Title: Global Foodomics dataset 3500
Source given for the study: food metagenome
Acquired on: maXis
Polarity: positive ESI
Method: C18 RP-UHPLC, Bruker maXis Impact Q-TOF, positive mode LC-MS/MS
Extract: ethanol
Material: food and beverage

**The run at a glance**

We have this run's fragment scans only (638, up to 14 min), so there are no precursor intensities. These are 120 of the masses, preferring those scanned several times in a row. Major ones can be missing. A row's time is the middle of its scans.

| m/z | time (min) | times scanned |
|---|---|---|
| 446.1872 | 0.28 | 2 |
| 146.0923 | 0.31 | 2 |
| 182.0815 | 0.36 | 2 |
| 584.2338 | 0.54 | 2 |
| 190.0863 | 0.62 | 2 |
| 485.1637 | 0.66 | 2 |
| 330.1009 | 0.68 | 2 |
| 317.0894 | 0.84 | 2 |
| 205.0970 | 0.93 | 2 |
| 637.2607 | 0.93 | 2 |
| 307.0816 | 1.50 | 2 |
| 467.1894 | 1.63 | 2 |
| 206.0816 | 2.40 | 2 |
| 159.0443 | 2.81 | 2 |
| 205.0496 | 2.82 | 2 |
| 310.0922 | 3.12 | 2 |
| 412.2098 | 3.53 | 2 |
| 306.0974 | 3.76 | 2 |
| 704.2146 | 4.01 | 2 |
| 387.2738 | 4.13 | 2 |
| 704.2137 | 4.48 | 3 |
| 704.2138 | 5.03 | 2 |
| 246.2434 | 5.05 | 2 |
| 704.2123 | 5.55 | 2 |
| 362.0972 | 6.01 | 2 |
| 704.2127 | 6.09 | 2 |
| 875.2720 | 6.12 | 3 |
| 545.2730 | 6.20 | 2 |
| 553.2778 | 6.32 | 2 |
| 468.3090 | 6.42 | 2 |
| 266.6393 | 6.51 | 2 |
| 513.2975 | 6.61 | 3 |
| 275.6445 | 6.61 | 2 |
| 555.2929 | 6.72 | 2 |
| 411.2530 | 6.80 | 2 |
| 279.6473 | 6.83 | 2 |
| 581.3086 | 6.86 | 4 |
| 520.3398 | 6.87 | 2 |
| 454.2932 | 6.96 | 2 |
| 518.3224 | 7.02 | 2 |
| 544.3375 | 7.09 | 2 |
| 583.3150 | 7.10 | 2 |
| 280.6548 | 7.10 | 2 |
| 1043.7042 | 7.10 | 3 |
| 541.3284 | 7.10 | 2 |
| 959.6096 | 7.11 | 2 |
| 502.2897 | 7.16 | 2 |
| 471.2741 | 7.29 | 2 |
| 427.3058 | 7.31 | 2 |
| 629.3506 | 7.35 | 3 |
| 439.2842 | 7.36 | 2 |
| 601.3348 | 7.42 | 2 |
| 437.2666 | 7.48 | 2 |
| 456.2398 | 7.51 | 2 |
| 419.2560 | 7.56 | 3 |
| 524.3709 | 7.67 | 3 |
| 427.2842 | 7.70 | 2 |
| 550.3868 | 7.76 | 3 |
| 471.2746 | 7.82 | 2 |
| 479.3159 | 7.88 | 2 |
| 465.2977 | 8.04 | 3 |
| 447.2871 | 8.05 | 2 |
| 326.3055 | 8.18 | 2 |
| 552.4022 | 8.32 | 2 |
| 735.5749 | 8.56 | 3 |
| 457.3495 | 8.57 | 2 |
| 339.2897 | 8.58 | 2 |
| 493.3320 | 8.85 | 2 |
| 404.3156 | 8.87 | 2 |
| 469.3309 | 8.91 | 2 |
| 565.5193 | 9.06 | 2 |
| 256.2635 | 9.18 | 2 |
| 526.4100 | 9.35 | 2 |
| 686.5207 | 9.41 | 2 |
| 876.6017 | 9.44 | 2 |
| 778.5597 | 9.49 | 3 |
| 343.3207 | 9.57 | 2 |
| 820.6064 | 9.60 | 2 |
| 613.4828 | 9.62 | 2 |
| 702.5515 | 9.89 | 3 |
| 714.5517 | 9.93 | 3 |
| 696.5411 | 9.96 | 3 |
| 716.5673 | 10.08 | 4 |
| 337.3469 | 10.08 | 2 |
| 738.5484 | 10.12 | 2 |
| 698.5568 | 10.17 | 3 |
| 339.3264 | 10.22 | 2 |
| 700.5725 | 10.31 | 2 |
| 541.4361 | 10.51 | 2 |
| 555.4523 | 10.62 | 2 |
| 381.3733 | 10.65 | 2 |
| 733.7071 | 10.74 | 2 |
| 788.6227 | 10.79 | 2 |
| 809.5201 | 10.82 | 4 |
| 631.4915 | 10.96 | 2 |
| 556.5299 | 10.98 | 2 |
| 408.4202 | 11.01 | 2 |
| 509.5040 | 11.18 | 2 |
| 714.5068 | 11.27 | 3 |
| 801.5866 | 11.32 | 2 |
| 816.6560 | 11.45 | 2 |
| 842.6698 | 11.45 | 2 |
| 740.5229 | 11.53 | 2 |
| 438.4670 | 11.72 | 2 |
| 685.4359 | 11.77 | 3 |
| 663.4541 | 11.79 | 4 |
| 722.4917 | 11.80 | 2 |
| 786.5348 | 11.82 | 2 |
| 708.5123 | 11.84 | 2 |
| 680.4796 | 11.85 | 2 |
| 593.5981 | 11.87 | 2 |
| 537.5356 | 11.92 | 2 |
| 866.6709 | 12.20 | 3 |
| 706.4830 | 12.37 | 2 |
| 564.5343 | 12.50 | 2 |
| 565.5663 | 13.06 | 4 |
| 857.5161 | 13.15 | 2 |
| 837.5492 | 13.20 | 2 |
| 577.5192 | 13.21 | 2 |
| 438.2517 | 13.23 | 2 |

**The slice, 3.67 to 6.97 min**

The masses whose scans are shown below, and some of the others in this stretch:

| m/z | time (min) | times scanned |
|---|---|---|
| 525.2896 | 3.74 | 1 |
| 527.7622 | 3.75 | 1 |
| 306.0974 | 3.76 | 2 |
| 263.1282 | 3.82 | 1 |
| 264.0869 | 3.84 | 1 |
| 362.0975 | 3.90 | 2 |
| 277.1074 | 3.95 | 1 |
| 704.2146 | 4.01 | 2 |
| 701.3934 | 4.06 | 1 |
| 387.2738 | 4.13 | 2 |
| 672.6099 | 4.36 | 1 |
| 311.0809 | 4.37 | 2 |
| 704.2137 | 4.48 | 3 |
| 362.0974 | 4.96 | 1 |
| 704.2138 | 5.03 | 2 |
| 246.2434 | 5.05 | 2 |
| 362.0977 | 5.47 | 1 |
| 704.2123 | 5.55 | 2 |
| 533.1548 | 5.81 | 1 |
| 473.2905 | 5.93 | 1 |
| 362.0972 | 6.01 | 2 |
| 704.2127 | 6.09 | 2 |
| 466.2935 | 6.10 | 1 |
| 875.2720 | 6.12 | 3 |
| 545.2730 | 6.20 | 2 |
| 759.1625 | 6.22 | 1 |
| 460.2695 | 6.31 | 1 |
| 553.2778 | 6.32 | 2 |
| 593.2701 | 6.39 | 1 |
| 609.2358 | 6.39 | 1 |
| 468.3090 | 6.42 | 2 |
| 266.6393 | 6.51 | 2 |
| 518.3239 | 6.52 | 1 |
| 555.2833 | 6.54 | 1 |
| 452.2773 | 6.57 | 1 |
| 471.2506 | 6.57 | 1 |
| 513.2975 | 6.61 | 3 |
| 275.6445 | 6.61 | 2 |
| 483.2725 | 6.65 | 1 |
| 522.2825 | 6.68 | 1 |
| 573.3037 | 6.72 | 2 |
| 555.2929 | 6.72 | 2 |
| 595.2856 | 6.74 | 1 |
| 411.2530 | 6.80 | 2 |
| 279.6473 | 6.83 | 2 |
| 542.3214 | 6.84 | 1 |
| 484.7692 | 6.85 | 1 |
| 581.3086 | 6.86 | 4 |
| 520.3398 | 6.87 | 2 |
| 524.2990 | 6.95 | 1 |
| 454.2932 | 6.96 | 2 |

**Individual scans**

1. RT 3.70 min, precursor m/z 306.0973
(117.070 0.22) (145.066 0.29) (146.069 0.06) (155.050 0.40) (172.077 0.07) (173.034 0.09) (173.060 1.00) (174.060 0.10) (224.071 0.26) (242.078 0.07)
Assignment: Ion formula probably C15H16NO6+. Another ion of the same compound would help confirm this. Estimated probability 0.87.
Annotated peaks: 224.071: C14H10NO2+; 173.060: C11H9O2+; 145.066: C10H9O+; 117.070: C9H9+

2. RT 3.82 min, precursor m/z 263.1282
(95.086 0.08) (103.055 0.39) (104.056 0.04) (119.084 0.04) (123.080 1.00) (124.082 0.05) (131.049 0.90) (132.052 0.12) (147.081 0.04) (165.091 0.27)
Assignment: C15H19O4+; most likely C15H18O4 as [M+H]+. No structure assigned. Estimated probability 0.78.
Annotated peaks: 165.091: C10H13O2+; 131.049: C9H7O+; 123.080: C8H11O+; 103.055: C8H7+; 95.086: C7H11+

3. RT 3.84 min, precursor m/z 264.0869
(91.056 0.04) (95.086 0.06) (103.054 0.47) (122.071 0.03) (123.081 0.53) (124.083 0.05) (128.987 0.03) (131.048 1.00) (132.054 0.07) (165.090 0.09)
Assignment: Ion formula probably C13H14NO5+. Estimated probability 0.80.
Annotated peaks: 165.090: C10H13O2+; 131.048: C9H7O+; 123.081: C8H11O+; 103.054: C8H7+; 95.086: C7H11+

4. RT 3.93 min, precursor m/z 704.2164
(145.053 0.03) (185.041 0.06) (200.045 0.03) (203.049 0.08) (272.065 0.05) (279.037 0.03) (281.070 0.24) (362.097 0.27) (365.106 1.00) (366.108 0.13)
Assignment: C31H39NNaO16+; most likely C31H39NO16 as [M+Na]+. No structure assigned. Another ion of the same compound would help confirm this. Estimated probability 0.73.
Annotated peaks: 365.106: C12H22NaO11+

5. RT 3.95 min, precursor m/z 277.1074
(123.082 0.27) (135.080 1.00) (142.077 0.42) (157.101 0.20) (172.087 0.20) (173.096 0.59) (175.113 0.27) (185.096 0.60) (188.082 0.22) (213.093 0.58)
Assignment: C15H17O5+; most likely C15H16O5 as [M+H]+. No structure assigned. Estimated probability 0.88.
Chance of each structure for C15H16O5 [M+H]+: 0.46 C=C1C(=O)OC2C1C(O)C=C(C)C1C(=O)C=C(CO)C12; 0.54 not listed
Annotated peaks: 185.096: C13H13O+; 173.096: C12H13O+; 157.101: C12H13+; 142.077: C11H10+•; 135.080: C9H11O+

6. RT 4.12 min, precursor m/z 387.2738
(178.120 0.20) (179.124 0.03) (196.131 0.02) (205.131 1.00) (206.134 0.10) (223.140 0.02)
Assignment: Ion formula C20H36N4NaO2+; adduct and structure open. Estimated probability 0.98.
Annotated peaks: 205.131: C10H18N2NaO+; 178.120: C9H17NNaO+

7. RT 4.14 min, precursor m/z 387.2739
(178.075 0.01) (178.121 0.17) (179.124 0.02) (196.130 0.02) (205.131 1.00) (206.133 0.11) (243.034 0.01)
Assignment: Ion formula C20H36N4NaO2+; adduct and structure open. Estimated probability 0.98.
Annotated peaks: 205.131: C10H18N2NaO+; 178.121: C9H17NNaO+

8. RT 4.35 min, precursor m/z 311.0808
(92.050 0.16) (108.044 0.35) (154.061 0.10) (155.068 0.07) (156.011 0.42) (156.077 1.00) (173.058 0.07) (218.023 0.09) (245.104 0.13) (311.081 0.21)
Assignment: Ion formula C12H15N4O4S+; adduct and structure open. Estimated probability 1.00. Likely class: Benzene and substituted derivatives.
Annotated peaks: 311.081: C12H15N4O4S+ precursor; 245.104: C12H13N4O2+; 218.023: C6H8N3O4S+; 156.077: C6H10N3O2+; 156.011: C6H6NO2S+; 154.061: C6H8N3O2+; 108.044: C6H6NO+; 92.050: C6H6N+

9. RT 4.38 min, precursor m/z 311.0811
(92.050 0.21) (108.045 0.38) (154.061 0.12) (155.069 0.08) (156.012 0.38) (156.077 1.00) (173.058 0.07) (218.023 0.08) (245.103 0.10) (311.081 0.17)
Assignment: Ion formula C12H15N4O4S+; adduct and structure open. Estimated probability 1.00. Likely class: Benzene and substituted derivatives.
Annotated peaks: 311.081: C12H15N4O4S+ precursor; 245.103: C12H13N4O2+; 218.023: C6H8N3O4S+; 156.077: C6H10N3O2+; 156.012: C6H6NO2S+; 154.061: C6H8N3O2+; 108.045: C6H6NO+; 92.050: C6H6N+

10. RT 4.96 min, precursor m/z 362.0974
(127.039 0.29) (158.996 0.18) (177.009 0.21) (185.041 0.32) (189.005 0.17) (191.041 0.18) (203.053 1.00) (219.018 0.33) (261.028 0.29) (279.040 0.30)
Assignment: Low-mass fragments fit 127.039 C6H7O3+. No confident formula. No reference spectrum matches.

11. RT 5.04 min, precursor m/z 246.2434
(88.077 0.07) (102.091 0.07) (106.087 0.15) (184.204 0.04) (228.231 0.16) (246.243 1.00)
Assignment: Ion formula C14H32NO2+; adduct and structure open. This scan alone may not settle the call.

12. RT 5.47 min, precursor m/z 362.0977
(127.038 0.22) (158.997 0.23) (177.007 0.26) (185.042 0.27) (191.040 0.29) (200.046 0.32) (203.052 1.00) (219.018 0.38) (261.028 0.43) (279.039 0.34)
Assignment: Precursor loses C6H10O5 to 200.046. No confident formula. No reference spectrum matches.

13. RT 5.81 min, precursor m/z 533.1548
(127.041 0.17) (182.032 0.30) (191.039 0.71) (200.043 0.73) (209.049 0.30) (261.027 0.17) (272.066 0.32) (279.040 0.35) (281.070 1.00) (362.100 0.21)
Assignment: Precursor loses C12H20O10 to 209.049. Tentative formulas, best first: C20H29N4O11S+, score 0.18. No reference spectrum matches.

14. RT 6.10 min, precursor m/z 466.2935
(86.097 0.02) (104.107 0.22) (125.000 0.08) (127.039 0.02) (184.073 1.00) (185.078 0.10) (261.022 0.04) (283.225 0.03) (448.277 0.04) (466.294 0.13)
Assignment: lysophosphatidylcholine; LPC 14:1; C22H44NO7P; [M+H]+.
Annotated peaks: 466.294: C22H45NO7P+ precursor; 184.073: C5H15NO4P+; 125.000: C2H6O4P+; 104.107: C5H14NO+

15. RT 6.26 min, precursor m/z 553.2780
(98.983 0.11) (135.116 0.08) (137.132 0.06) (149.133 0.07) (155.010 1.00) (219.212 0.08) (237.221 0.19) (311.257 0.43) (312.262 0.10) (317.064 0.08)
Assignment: A weak lead: LPI 16:1, C25H47O12P, [M+H-H2O]+. Estimated probability 0.65.
Annotated peaks: 317.064: C9H18O10P+; 311.257: C19H35O3+; 237.221: C16H29O+; 155.010: C3H8O5P+; 149.133: C11H17+; 137.132: C10H17+; 135.116: C10H15+; 98.983: H4O4P+

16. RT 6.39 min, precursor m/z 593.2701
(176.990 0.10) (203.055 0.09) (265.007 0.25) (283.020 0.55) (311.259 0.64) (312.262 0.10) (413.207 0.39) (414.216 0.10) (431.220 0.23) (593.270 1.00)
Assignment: C25H47NaO12P+; most likely C25H47O12P as [M+Na]+. No structure assigned. Estimated probability 0.99. Likely class: Glycerophospholipids.
Annotated peaks: 593.270: C25H47NaO12P+ precursor; 431.220: C21H36O7P+; 413.207: C19H35NaO6P+; 311.259: C19H35O3+; 283.020: C6H13NaO9P+; 265.007: C6H11NaO8P+; 203.055: C8H11O6+

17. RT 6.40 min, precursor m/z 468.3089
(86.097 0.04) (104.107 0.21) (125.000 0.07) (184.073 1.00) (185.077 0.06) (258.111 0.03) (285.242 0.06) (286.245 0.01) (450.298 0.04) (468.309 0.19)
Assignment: [M+H]+ of LPC 14:0, C22H46NO7P (rule-based lipid annotation).
Annotated peaks: 468.309: C22H47NO7P+ precursor; 450.298: C22H45NO6P+; 285.242: C17H33O3+; 184.073: C5H15NO4P+; 125.000: C2H6O4P+; 104.107: C5H14NO+

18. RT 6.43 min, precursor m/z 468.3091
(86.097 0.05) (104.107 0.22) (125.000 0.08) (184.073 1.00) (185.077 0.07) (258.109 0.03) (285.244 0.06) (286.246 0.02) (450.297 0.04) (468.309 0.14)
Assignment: [M+H]+ of LPC 14:0, C22H46NO7P (rule-based lipid annotation).
Annotated peaks: 468.309: C22H47NO7P+ precursor; 285.244: C17H33O3+; 184.073: C5H15NO4P+; 125.000: C2H6O4P+; 104.107: C5H14NO+; 86.097: C5H12N+

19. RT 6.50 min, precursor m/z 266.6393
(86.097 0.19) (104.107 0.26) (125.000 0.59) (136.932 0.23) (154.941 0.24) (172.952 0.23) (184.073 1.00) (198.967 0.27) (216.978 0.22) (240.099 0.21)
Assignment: No confident formula. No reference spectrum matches.

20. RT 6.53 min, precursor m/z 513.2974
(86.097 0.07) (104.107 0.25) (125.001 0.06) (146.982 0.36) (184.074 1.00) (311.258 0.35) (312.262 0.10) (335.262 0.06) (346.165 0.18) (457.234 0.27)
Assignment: Precursor loses C4H8 to 457.234. Low-mass fragments fit 104.107 C5H14NO+, 86.097 C5H12N+. No confident formula. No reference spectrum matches.

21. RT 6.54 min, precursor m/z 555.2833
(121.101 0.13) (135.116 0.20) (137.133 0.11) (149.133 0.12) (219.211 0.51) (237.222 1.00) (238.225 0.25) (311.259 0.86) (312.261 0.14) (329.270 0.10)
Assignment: Low-mass fragments fit 149.133 C11H17+, 135.116 C10H15+, 121.101 C9H13+. No confident formula. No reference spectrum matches.

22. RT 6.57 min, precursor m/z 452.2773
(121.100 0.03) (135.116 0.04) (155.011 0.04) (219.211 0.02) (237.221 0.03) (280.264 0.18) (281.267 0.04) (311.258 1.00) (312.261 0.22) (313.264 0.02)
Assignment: lysophosphatidylethanolamine; LPE 16:1; C21H42NO7P; [M+H]+. Double-bond position and branching are not determined.
Annotated peaks: 311.258: C19H35O3+; 280.264: C18H34NO+; 155.011: C3H8O5P+

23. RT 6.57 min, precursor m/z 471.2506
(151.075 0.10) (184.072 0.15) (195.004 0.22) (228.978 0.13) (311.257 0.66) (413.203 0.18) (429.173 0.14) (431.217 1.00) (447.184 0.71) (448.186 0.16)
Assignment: Ion formula probably C24H40O7P+. Another ion of the same compound would help confirm this. Estimated probability 0.62.
Annotated peaks: 431.217: C21H36O7P+; 311.257: C19H35O3+; 151.075: C9H11O2+

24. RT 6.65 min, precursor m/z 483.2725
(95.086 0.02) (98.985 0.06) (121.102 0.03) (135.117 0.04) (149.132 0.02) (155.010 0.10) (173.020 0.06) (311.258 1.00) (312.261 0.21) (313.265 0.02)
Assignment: A weak lead: LPG 16:1, C22H43O9P, [M+H]+. Estimated probability 0.52.
Annotated peaks: 311.258: C19H35O3+; 173.020: C3H10O6P+; 155.010: C3H8O5P+; 135.117: C10H15+; 98.985: H4O4P+

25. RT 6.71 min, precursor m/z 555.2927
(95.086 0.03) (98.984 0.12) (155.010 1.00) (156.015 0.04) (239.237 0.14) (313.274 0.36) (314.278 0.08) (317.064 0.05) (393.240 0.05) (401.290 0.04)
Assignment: Probably LPI 16:0, C25H49O12P, as [M+H-H2O]+. Estimated probability 0.81.
Annotated peaks: 393.240: C19H38O6P+; 317.064: C9H18O10P+; 313.274: C19H37O3+; 239.237: C16H31O+; 155.010: C3H8O5P+; 98.984: H4O4P+

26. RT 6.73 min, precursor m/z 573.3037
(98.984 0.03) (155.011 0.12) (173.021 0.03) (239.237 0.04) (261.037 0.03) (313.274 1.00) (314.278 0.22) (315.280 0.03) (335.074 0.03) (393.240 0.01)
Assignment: Probably LPI 16:0, C25H49O12P, as [M+H]+. Estimated probability 0.90.
Annotated peaks: 313.274: C19H37O3+; 155.011: C3H8O5P+

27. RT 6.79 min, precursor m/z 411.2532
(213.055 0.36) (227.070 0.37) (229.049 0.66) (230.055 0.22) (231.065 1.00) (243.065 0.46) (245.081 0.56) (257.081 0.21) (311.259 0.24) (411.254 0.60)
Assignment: C26H35O4+; most likely C26H34O4 as [M+H]+. No structure assigned. Estimated probability 1.00.
Chance of each structure for C26H34O4 [M+H]+: 0.20 Oc1cc(O)c2c(c1)CCCCCCCCCC=CCCCc1cc(O)c-2c(O)c1; 0.12 Oc1cc(O)c2c(c1)CCCCCC=CCCCCCCCc1cc(O)c-2cc1O; 0.68 not listed
Annotated peaks: 411.254: C26H35O4+ precursor; 257.081: C15H13O4+; 245.081: C14H13O4+; 243.065: C14H11O4+; 231.065: C13H11O4+; 229.049: C13H9O4+; 227.070: C14H11O3+; 213.055: C13H9O3+

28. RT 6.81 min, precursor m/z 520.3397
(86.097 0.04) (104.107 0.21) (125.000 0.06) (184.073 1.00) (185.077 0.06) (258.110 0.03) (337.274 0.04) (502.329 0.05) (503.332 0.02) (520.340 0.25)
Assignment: Fragments are those of a lysophosphatidylcholine. Mass fits LPC 18:2, C26H50NO7P, as [M+H]+.
Annotated peaks: 520.340: C26H51NO7P+ precursor; 502.329: C26H49NO6P+; 184.073: C5H15NO4P+; 125.000: C2H6O4P+; 104.107: C5H14NO+

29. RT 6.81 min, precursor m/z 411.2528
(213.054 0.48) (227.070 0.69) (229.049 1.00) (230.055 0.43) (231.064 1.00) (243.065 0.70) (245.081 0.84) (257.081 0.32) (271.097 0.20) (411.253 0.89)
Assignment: C26H35O4+; most likely C26H34O4 as [M+H]+. No structure assigned. Estimated probability 1.00.
Chance of each structure for C26H34O4 [M+H]+: 0.20 Oc1cc(O)c2c(c1)CCCCCCCCCC=CCCCc1cc(O)c-2c(O)c1; 0.12 Oc1cc(O)c2c(c1)CCCCCC=CCCCCCCCc1cc(O)c-2cc1O; 0.68 not listed
Annotated peaks: 411.253: C26H35O4+ precursor; 271.097: C16H15O4+; 257.081: C15H13O4+; 245.081: C14H13O4+; 243.065: C14H11O4+; 231.064: C13H11O4+; 229.049: C13H9O4+; 227.070: C14H11O3+; 213.054: C13H9O3+

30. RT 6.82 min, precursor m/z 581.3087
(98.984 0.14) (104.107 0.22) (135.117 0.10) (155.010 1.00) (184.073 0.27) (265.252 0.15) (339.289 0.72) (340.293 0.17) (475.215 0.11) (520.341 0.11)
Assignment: A weak lead: LPI 18:1, C27H51O12P, [M+H-H2O]+. Estimated probability 0.53.
Annotated peaks: 339.289: C21H39O3+; 265.252: C18H33O+; 155.010: C3H8O5P+; 135.117: C10H15+; 98.984: H4O4P+

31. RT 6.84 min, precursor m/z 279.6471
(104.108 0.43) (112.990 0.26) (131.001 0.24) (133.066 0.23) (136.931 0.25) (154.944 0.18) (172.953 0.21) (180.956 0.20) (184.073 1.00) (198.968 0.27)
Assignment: Likely inorganic or metal-containing ion. This scan alone may not settle the call. Estimated probability 0.78.

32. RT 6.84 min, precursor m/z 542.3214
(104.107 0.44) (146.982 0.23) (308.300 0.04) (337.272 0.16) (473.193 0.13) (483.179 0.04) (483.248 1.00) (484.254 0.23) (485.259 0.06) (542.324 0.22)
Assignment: Elutes with scan 28, and the two masses fit one molecule, C26H50NO7P, as [M+H]+ there and [M+Na]+ here. That would make the ion C26H50NNaO7P+.
Annotated peaks: 542.324: C26H50NNaO7P+ precursor; 483.248: C23H41NaO7P+; 146.982: C2H5NaO4P+; 104.107: C5H14NO+

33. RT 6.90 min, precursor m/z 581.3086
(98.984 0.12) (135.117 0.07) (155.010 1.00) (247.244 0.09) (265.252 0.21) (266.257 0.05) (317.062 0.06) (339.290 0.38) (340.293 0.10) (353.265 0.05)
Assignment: A weak lead: LPI 18:1, C27H51O12P, [M+H-H2O]+. Estimated probability 0.54.
Annotated peaks: 339.290: C21H39O3+; 317.062: C9H18O10P+; 265.252: C18H33O+; 155.010: C3H8O5P+; 135.117: C10H15+; 98.984: H4O4P+

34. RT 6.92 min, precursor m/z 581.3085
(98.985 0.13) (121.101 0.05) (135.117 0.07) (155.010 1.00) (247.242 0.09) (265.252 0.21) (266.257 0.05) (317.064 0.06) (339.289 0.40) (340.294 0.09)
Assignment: A weak lead: LPI 18:1, C27H51O12P, [M+H-H2O]+. Estimated probability 0.54.
Annotated peaks: 339.289: C21H39O3+; 317.064: C9H18O10P+; 265.252: C18H33O+; 247.242: C18H31+; 155.010: C3H8O5P+; 135.117: C10H15+; 121.101: C9H13+; 98.985: H4O4P+

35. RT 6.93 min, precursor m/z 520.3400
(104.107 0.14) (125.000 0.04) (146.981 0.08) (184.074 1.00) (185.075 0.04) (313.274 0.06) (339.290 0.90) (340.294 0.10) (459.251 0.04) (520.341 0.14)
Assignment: A weak lead: LPC 18:2, C26H50NO7P, [M+H]+. Estimated probability 0.60.
Annotated peaks: 520.341: C26H51NO7P+ precursor; 339.290: C21H39O3+; 313.274: C19H37O3+; 184.074: C5H15NO4P+; 125.000: C2H6O4P+; 104.107: C5H14NO+

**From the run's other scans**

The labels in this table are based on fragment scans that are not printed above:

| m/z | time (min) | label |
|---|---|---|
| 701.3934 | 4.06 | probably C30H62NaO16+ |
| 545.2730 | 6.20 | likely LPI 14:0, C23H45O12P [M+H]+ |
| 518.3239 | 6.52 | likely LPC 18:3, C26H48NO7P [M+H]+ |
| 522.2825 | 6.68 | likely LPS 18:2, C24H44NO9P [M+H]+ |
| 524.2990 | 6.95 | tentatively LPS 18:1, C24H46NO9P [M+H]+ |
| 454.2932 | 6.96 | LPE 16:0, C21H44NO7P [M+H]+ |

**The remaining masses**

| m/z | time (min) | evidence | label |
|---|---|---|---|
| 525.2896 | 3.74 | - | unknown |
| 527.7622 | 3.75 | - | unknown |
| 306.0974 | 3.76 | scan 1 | tentatively C15H16NO6+ |
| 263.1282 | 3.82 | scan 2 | probably C15H18O4 [M+H]+ |
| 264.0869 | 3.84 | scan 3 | tentatively C13H14NO5+ |
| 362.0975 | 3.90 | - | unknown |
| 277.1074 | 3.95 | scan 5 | probably C15H16O5 [M+H]+ |
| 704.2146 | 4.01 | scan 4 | probably C31H39NO16 [M+Na]+ |
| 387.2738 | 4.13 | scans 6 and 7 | C20H36N4NaO2+ |
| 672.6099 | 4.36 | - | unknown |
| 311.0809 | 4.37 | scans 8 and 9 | C12H15N4O4S+ |
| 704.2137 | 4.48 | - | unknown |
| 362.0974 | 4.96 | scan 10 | unknown |
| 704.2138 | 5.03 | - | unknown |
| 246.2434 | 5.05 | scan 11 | probably C14H32NO2+ |
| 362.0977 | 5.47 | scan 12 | unknown |
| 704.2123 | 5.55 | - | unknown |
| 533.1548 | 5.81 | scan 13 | unknown |
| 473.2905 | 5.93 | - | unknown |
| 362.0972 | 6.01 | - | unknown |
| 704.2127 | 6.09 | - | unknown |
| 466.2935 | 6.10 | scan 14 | LPC 14:1, C22H44NO7P [M+H]+ |
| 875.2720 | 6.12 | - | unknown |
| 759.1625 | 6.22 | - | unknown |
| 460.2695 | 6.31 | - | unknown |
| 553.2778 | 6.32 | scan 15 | tentatively LPI 16:1, C25H47O12P [M+H-H2O]+ |
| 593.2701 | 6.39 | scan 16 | probably C25H47O12P [M+Na]+ |
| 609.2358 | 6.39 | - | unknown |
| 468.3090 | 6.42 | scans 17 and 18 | LPC 14:0, C22H46NO7P [M+H]+ |
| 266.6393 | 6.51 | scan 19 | unknown |
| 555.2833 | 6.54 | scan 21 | unknown |
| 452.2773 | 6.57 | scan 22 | LPE 16:1, C21H42NO7P [M+H]+ |
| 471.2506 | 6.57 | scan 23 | tentatively C24H40O7P+ |
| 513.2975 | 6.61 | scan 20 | unknown |
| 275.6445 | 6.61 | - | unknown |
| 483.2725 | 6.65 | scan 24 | tentatively LPG 16:1, C22H43O9P [M+H]+ |
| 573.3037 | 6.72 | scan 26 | likely LPI 16:0, C25H49O12P [M+H]+ |
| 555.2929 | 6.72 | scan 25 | likely LPI 16:0, C25H49O12P [M+H-H2O]+ |
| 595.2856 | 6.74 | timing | probably [M+Na]+ of the molecule that gives 573.3037 (likely LPI 16:0) |
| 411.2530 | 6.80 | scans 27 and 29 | probably C26H34O4 [M+H]+ |
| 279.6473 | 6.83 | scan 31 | probably an inorganic or metal-containing ion |
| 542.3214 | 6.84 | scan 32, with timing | probably [M+Na]+ of the molecule that gives 520.3398 (LPC 18:2) |
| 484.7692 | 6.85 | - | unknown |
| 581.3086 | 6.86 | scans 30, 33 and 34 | tentatively LPI 18:1, C27H51O12P [M+H-H2O]+ |
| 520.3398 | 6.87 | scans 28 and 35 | LPC 18:2, C26H50NO7P [M+H]+ |

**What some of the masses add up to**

- At 6.72 min, 2 masses probably come from one molecule, likely LPI 16:0 (C25H49O12P): 573.3037 [M+H]+ and 595.2856 [M+Na]+.
- At 6.87 min, 2 masses probably come from one molecule, LPC 18:2 (C26H50NO7P): 520.3398 [M+H]+ and 542.3214 [M+Na]+.